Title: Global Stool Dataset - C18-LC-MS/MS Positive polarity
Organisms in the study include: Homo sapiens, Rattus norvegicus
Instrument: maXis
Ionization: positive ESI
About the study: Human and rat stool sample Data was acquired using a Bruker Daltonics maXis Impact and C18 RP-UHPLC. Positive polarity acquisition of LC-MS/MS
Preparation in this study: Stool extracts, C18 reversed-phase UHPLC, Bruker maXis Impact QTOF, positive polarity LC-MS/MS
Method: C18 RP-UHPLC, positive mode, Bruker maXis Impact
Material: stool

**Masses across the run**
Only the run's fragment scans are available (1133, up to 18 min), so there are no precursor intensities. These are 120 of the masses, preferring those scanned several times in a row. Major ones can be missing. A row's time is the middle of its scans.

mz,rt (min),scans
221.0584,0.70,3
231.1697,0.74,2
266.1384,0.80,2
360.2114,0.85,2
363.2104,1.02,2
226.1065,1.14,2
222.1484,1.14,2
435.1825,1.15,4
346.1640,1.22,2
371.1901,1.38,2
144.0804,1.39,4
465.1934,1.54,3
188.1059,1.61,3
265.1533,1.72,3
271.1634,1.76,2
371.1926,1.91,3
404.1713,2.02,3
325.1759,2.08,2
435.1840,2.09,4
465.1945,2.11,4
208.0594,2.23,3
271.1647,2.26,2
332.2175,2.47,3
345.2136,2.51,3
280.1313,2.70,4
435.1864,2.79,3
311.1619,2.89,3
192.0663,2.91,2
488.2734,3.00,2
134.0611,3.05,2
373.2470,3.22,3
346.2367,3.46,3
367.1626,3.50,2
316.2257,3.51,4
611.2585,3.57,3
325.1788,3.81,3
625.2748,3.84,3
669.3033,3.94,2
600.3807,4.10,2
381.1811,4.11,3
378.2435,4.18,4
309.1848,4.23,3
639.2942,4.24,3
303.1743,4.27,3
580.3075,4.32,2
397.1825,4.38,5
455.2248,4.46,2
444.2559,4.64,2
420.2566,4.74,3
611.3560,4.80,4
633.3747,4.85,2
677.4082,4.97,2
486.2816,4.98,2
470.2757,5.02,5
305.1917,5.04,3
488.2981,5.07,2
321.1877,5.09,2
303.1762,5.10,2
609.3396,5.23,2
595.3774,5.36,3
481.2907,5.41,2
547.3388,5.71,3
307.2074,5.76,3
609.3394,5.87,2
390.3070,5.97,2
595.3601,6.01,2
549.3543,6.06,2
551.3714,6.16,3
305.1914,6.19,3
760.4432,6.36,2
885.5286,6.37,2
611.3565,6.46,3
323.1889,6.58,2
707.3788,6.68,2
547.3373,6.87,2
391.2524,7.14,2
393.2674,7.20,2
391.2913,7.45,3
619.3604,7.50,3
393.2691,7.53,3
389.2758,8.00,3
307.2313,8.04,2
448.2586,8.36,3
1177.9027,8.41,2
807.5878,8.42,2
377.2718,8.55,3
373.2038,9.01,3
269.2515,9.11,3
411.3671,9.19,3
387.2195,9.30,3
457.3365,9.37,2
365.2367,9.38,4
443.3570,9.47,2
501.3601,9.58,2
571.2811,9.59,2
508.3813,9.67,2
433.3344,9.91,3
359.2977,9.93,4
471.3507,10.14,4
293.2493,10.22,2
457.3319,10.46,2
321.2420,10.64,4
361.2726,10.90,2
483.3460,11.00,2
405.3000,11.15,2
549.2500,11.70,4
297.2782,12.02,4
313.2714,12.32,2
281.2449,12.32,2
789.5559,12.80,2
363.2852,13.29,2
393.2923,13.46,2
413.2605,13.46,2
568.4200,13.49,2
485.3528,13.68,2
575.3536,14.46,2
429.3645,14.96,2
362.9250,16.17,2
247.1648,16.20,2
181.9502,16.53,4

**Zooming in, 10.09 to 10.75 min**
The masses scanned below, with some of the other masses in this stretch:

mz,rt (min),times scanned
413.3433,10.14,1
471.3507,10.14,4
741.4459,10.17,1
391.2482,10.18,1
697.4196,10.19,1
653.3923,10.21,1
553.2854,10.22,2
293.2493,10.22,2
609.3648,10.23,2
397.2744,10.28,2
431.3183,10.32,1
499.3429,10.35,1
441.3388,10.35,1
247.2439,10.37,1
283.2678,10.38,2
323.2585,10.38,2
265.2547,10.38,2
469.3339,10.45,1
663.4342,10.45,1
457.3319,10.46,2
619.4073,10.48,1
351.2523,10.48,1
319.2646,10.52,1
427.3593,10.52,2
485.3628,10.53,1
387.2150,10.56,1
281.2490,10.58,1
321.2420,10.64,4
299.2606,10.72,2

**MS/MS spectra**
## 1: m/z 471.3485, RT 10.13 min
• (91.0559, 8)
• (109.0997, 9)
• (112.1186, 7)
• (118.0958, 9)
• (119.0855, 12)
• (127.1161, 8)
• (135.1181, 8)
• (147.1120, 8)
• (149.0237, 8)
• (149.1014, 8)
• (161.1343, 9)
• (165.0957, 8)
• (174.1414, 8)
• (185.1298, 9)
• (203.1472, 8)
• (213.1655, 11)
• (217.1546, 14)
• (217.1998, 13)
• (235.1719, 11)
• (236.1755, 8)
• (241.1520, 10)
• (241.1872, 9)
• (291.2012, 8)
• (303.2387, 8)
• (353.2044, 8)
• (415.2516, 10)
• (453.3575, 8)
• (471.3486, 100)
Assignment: Ion formula probably C30H47O4+. This scan alone may not settle the call.

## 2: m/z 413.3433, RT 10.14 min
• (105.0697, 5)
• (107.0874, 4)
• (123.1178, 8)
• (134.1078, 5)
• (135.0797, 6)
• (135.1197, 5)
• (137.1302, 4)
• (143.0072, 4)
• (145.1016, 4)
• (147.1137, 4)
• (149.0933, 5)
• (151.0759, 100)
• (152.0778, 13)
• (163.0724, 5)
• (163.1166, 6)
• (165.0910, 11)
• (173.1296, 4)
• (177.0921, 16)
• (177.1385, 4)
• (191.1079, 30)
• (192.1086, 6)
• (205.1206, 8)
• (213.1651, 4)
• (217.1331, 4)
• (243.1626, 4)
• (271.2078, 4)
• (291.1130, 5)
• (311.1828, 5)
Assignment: Ion formula probably C28H45O2+. This scan alone may not settle the call.
Candidates for C28H44O2 [M+H]+, with the chance of each:
- CC(C)=CCCC(C)CCCC(C)=CCCC1(C)CCc2cc(O)c(C)c(C)c2O1 (7%)
- CC(=CCCC1(C)CCc2c(C)c(O)cc(C)c2O1)CCC=C(C)CCCC(C)C (3%)
- not listed (90%)
Assigned peaks:
- 105.0697 C8H9+
- 123.1178 C9H15+
- 135.0797 C9H11O+
- 151.0759 C9H11O2+
- 165.0910 C10H13O2+
- 205.1206 C13H17O2+

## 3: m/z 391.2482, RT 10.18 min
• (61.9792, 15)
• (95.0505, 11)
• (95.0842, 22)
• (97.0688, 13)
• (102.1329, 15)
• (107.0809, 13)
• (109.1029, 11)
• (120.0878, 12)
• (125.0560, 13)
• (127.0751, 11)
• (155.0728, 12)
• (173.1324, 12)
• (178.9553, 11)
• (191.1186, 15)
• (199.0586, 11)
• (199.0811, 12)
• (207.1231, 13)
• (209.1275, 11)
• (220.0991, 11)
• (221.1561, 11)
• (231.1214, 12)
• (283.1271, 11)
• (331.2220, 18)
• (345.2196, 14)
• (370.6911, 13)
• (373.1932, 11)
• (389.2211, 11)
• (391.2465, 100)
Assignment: Ion formula probably C21H36NaO5+. This scan alone may not settle the call. Some main peaks are unassigned, so the spectrum may be mixed.

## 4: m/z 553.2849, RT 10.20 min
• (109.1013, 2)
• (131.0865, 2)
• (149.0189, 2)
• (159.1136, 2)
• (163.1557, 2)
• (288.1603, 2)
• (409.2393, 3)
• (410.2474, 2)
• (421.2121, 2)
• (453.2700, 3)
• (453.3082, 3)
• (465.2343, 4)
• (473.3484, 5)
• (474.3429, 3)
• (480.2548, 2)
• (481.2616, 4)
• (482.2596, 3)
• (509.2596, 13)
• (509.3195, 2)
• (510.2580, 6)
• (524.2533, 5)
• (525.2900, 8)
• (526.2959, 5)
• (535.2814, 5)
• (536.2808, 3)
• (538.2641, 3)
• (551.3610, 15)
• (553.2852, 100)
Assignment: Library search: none. Formula: undetermined. Neutral losses: CO to 525.2900. Small ions: 163.1557 C6H19N4O+, 131.0865 C10H11+, 109.1013 C8H13+.

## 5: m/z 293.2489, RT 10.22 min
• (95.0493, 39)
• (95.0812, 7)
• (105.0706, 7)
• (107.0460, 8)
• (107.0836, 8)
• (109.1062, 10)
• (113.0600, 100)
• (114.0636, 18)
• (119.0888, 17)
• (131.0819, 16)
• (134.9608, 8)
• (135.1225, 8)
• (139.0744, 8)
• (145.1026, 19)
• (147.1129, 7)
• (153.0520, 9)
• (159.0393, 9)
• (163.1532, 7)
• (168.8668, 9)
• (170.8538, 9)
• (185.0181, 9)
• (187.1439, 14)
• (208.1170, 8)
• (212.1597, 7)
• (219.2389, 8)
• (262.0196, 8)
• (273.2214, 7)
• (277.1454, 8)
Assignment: Ion formula probably C19H33O2+. This scan alone may not settle the call.
Assigned peaks:
- 95.0493 C6H7O+ (C13H26O lost)
- 105.0706 C8H9+ (C11H24O2 lost)
- 113.0600 C6H9O2+ (C13H24 lost)
- 139.0744 C8H11O2+ (C11H22 lost)

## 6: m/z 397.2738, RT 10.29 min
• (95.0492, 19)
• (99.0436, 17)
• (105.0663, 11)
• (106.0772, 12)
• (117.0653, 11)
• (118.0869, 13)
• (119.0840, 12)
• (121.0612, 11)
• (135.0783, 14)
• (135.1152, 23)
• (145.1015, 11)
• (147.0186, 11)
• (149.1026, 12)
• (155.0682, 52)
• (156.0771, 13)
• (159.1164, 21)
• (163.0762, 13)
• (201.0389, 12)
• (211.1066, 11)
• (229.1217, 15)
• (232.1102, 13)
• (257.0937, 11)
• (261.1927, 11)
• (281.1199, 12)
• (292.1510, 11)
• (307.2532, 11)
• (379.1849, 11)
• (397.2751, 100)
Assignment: Ion formula probably C26H37O3+. Some main peaks are unassigned, so the spectrum may be mixed.

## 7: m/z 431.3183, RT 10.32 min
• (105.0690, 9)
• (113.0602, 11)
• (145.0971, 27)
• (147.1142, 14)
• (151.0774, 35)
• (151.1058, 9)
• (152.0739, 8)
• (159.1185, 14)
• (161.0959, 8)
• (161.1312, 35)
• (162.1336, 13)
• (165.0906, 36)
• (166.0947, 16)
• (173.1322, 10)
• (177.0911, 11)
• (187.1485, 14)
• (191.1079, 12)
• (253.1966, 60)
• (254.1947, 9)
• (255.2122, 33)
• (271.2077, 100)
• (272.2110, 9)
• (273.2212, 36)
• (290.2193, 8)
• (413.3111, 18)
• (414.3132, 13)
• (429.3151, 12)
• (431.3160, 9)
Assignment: Ion formula probably C27H43O4+.

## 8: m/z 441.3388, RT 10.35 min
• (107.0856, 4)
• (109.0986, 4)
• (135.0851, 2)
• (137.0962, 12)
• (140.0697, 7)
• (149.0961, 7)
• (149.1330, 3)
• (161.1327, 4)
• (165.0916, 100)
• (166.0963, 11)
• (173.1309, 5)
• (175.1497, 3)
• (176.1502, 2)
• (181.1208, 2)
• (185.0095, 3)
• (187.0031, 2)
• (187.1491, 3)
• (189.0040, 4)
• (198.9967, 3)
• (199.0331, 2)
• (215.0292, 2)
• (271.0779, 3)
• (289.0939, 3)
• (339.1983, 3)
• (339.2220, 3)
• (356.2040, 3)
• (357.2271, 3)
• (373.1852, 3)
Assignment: Ion formula probably C29H45O3+.
Candidates for C29H44O3 [M+H]+, with the chance of each:
- 13'-hydroxy-alpha-tocotrienol, CC(=CCCC(C)=CCCC(C)=CCCC1(C)CCc2c(C)c(O)c(C)c(C)c2O1)CO (42%)
- not listed (58%)
Assigned peaks:
- 107.0856 C8H11+
- 137.0962 C9H13O+
- 149.0961 C10H13O+
- 165.0916 C10H13O2+
- 173.1309 C13H17+

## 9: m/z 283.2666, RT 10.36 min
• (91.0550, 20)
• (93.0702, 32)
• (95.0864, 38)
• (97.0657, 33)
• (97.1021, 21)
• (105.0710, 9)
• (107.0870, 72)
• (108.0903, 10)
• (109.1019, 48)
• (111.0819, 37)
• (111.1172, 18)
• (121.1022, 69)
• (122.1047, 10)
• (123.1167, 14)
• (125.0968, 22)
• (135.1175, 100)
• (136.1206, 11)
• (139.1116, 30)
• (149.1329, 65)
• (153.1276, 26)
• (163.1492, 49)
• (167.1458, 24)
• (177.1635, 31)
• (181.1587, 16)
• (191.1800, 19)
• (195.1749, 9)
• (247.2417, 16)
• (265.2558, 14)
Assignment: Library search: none. Formula: undetermined. Neutral losses: H2O to 265.2558.

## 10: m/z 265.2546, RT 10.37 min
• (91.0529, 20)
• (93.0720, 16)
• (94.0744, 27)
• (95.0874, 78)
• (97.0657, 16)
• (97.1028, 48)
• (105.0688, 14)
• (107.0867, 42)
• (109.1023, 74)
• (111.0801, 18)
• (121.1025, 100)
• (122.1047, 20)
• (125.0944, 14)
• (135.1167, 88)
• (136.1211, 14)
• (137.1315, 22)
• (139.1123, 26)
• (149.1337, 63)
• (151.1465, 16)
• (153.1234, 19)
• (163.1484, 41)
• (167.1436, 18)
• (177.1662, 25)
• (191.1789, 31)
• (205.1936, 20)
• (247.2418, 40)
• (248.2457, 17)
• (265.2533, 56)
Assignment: Composition C18H33O+; not identified further. This scan alone may not settle the call.

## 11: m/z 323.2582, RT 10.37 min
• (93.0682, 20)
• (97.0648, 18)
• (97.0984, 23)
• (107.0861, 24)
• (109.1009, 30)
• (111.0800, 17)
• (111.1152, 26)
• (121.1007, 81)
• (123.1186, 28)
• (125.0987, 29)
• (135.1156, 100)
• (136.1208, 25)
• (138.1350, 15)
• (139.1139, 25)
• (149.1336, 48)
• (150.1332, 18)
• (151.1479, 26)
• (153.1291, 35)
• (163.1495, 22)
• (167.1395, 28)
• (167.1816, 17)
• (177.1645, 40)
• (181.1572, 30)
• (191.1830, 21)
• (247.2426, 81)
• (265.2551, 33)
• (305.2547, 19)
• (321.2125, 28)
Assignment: Composition C20H35O3+; not identified further. This scan alone may not settle the call.

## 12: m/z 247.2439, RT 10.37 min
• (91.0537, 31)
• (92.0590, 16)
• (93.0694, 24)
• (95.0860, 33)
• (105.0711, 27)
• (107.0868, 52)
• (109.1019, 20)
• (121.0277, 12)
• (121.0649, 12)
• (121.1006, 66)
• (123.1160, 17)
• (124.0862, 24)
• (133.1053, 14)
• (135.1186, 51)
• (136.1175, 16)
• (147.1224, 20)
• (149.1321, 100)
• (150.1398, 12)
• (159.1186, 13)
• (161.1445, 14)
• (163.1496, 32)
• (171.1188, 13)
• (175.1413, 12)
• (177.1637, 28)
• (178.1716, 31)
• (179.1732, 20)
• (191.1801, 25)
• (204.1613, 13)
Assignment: Composition C18H31+; not identified further.

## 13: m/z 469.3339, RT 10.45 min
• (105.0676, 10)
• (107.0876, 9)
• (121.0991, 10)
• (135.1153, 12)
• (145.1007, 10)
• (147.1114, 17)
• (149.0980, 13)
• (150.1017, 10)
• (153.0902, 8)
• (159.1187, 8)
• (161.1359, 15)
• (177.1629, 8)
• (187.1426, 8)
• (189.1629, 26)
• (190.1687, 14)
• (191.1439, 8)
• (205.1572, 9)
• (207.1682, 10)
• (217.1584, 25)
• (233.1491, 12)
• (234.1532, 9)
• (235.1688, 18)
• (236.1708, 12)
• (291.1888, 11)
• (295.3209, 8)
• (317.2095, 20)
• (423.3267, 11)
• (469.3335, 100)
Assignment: Composition C30H45O4+; not identified further. This scan alone may not settle the call.

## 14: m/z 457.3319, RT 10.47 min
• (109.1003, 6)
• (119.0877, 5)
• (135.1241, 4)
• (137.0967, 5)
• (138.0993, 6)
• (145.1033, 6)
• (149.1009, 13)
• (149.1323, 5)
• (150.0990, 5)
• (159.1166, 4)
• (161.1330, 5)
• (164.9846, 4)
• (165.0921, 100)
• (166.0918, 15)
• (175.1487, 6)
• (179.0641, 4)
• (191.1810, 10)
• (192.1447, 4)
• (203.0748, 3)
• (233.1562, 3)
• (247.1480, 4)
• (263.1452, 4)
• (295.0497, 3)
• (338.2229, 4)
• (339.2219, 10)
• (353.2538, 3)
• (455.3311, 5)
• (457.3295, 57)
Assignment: Ion formula probably C29H45O4+.

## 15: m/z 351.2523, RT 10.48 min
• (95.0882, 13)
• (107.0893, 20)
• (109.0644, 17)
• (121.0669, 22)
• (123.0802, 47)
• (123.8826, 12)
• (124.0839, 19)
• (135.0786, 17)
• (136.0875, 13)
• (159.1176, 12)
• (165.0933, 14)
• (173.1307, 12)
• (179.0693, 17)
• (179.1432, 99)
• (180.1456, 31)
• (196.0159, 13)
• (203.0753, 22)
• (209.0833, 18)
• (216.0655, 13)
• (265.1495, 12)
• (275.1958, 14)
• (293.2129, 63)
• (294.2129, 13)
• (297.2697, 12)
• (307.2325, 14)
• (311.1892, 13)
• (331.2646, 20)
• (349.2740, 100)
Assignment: Ion formula probably C21H35O4+. Some main peaks are unassigned, so the spectrum may be mixed.

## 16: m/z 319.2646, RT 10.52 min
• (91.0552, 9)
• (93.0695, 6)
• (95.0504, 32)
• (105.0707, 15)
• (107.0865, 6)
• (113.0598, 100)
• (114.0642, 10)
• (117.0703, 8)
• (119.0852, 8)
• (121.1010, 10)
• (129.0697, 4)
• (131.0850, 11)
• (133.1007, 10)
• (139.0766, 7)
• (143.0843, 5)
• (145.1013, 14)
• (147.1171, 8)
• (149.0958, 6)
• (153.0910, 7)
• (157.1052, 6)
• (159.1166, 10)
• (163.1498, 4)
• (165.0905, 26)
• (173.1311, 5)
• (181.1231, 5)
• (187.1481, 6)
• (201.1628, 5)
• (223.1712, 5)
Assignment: C21H35O2+; most likely C21H34O2 as [M+H]+. No structure assigned. This scan alone may not settle the call.
Assigned peaks:
- 91.0552 C7H7+
- 93.0695 C7H9+
- 105.0707 C8H9+
- 107.0865 C8H11+
- 113.0598 C6H9O2+
- 117.0703 C9H9+
- 119.0852 C9H11+
- 121.1010 C9H13+ (C12H22O2 lost)
- 129.0697 C10H9+
- 131.0850 C10H11+ (C11H24O2 lost)
- 133.1007 C10H13+ (C11H22O2 lost)
- 143.0843 C11H11+
- 145.1013 C11H13+ (C10H22O2 lost)
- 147.1171 C11H15+ (C10H20O2 lost)
- 149.0958 C10H13O+ (C11H22O lost)
- 153.0910 C9H13O2+ (C12H22 lost)
- 159.1166 C12H15+ (C9H20O2 lost)
- 165.0905 C10H13O2+ (C11H22 lost)
- 173.1311 C13H17+ (C8H18O2 lost)
- 181.1231 C11H17O2+ (C10H18 lost)
- 187.1481 C14H19+ (C7H16O2 lost)
- 201.1628 C15H21+ (C6H14O2 lost)

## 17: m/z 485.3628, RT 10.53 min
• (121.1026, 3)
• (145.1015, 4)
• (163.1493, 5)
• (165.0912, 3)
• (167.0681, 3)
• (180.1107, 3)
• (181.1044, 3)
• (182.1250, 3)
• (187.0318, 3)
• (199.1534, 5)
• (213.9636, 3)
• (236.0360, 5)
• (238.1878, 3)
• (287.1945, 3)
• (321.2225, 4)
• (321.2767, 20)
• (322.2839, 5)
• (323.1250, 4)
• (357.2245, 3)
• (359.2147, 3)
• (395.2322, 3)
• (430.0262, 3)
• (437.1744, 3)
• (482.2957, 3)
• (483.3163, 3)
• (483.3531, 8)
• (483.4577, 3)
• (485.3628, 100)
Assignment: Ion formula probably C31H49O4+. This scan alone may not settle the call.

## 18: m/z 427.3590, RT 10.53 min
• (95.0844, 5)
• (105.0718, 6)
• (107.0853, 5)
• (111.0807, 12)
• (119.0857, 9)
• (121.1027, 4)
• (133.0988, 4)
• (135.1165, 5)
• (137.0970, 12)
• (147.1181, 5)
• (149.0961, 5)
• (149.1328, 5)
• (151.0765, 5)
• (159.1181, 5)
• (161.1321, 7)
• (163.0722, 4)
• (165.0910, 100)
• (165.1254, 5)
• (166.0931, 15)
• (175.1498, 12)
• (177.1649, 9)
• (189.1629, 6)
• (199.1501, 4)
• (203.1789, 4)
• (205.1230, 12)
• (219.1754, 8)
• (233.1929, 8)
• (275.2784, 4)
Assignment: Ion formula probably C29H47O2+.
Candidates for C29H46O2 [M+H]+, with the chance of each:
- CC(C)=CCCC(C)=CCCC(C)CCCC1(C)CCc2c(C)c(O)c(C)c(C)c2O1 (45%)
- CC(C)=CCCC(C)=CCCC(C)=CCCC(C)CCc1c(C)c(O)c(C)c(C)c1O (4%)
- not listed (51%)
Assigned peaks:
- 95.0844 C7H11+
- 107.0853 C8H11+
- 111.0807 C7H11O+
- 119.0857 C9H11+
- 135.1165 C10H15+
- 137.0970 C9H13O+
- 149.0961 C10H13O+
- 149.1328 C11H17+
- 161.1321 C12H17+
- 165.0910 C10H13O2+
- 189.1629 C14H21+
- 203.1789 C15H23+
- 205.1230 C13H17O2+
- 219.1754 C15H23O+

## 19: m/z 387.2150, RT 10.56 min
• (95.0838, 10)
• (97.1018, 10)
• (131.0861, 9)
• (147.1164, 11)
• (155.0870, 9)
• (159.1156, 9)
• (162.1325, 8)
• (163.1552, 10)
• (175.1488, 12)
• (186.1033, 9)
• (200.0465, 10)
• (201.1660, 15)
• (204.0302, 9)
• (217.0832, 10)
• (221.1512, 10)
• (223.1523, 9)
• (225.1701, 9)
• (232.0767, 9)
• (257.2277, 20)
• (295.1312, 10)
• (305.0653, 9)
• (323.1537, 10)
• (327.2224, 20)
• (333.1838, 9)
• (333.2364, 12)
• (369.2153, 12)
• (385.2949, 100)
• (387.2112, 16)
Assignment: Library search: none. Formula: undetermined. Small ions: 163.1552 C6H19N4O+, 147.1164 C11H15+, 131.0861 C10H11+, 97.1018 C7H13+.

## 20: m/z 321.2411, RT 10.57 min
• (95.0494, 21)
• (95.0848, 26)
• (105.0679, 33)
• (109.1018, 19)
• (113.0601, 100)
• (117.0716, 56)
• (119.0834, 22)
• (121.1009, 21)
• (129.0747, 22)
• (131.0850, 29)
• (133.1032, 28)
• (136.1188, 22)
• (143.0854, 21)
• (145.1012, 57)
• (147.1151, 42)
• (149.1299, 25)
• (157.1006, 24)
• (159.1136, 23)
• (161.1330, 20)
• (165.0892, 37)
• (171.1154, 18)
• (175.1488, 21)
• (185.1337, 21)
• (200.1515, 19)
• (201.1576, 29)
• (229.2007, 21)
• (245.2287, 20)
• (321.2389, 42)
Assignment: Composition C20H33O3+; not identified further. This scan alone may not settle the call.

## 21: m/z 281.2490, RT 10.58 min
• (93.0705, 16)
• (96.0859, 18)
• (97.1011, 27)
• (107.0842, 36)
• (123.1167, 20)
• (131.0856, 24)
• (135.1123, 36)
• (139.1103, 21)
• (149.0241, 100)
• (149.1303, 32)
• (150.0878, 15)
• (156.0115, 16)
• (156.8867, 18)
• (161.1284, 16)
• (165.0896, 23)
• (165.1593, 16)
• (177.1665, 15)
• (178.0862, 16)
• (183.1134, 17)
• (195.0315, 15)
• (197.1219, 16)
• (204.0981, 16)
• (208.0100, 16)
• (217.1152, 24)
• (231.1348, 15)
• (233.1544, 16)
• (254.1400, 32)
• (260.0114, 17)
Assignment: Ion formula probably C18H33O2+. This scan alone may not settle the call. Some main peaks are unassigned, so the spectrum may be mixed.

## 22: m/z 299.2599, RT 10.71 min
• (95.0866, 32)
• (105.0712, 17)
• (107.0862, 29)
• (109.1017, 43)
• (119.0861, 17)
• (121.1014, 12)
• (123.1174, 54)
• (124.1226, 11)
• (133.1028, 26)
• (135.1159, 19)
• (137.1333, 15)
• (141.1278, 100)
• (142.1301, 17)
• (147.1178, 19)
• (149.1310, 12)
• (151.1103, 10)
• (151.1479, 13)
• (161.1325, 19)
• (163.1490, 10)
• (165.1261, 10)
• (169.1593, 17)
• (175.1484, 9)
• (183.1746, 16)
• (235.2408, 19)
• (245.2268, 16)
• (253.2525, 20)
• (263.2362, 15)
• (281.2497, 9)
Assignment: [M+H]+ of C18H34O3; best candidate, uncertain: 10-Oxooctadecanoic acid, CCCCCCCCC(=O)CCCCCCCCC(=O)O.
Candidates for C18H34O3 [M+H]+, with the chance of each:
- 10-Oxooctadecanoic acid, CCCCCCCCC(=O)CCCCCCCCC(=O)O (63%)
- FA 18:1+1O, CCCCCCCCC1OC1CCCCCCCC(=O)O (4%)
- not listed (33%)
Assigned peaks:
- 95.0866 C7H11+
- 107.0862 C8H11+
- 109.1017 C8H13+ (C10H22O3 lost)
- 119.0861 C9H11+
- 121.1014 C9H13+
- 123.1174 C9H15+ (C9H20O3 lost)
- 135.1159 C10H15+
- 137.1333 C10H17+ (C8H18O3 lost)
- 141.1278 C9H17O+ (C9H18O2 lost)
- 149.1310 C11H17+
- 151.1103 C10H15O+
- 151.1479 C11H19+ (C7H16O3 lost)
- 161.1325 C12H17+
- 163.1490 C12H19+
- 169.1593 C11H21O+ (C7H14O2 lost)
- 183.1746 C12H23O+ (C6H12O2 lost)
- 235.2408 C17H31+ (CH2O2 + H2O lost)
- 245.2268 C18H29+ (3 H2O lost)
- 253.2525 C17H33O+ (CH2O2 lost)
- 263.2362 C18H31O+ (2 H2O lost)

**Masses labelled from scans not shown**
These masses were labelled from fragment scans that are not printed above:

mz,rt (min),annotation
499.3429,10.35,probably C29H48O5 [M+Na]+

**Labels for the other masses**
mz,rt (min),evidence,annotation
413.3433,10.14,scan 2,tentatively C28H45O2+
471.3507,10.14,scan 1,tentatively C30H47O4+
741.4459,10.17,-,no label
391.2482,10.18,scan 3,tentatively C21H36NaO5+ (the spectrum may be mixed)
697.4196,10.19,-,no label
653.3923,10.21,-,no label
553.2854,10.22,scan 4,no label
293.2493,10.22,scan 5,tentatively C19H33O2+
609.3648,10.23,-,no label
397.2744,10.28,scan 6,tentatively C26H37O3+ (the spectrum may be mixed)
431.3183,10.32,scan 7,tentatively C27H43O4+
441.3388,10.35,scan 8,tentatively C29H45O3+
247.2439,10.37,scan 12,probably C18H31+
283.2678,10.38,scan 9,no label
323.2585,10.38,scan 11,probably C20H35O3+
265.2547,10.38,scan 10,probably C18H33O+
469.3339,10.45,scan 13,probably C30H45O4+
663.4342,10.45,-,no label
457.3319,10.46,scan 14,tentatively C29H45O4+
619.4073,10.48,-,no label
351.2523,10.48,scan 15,tentatively C21H35O4+ (the spectrum may be mixed)
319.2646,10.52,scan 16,probably C21H34O2 [M+H]+
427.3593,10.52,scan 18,tentatively C29H47O2+
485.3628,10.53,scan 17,tentatively C31H49O4+
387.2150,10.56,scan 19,no label
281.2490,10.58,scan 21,tentatively C18H33O2+ (the spectrum may be mixed)
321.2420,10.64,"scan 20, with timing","probably C20H33O3+, though it may just be [M+Na]+ of the molecule that gives 299.2606 (tentatively 10-Oxooctadecanoic acid)"
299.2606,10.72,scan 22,"tentatively 10-Oxooctadecanoic acid, C18H34O3 [M+H]+"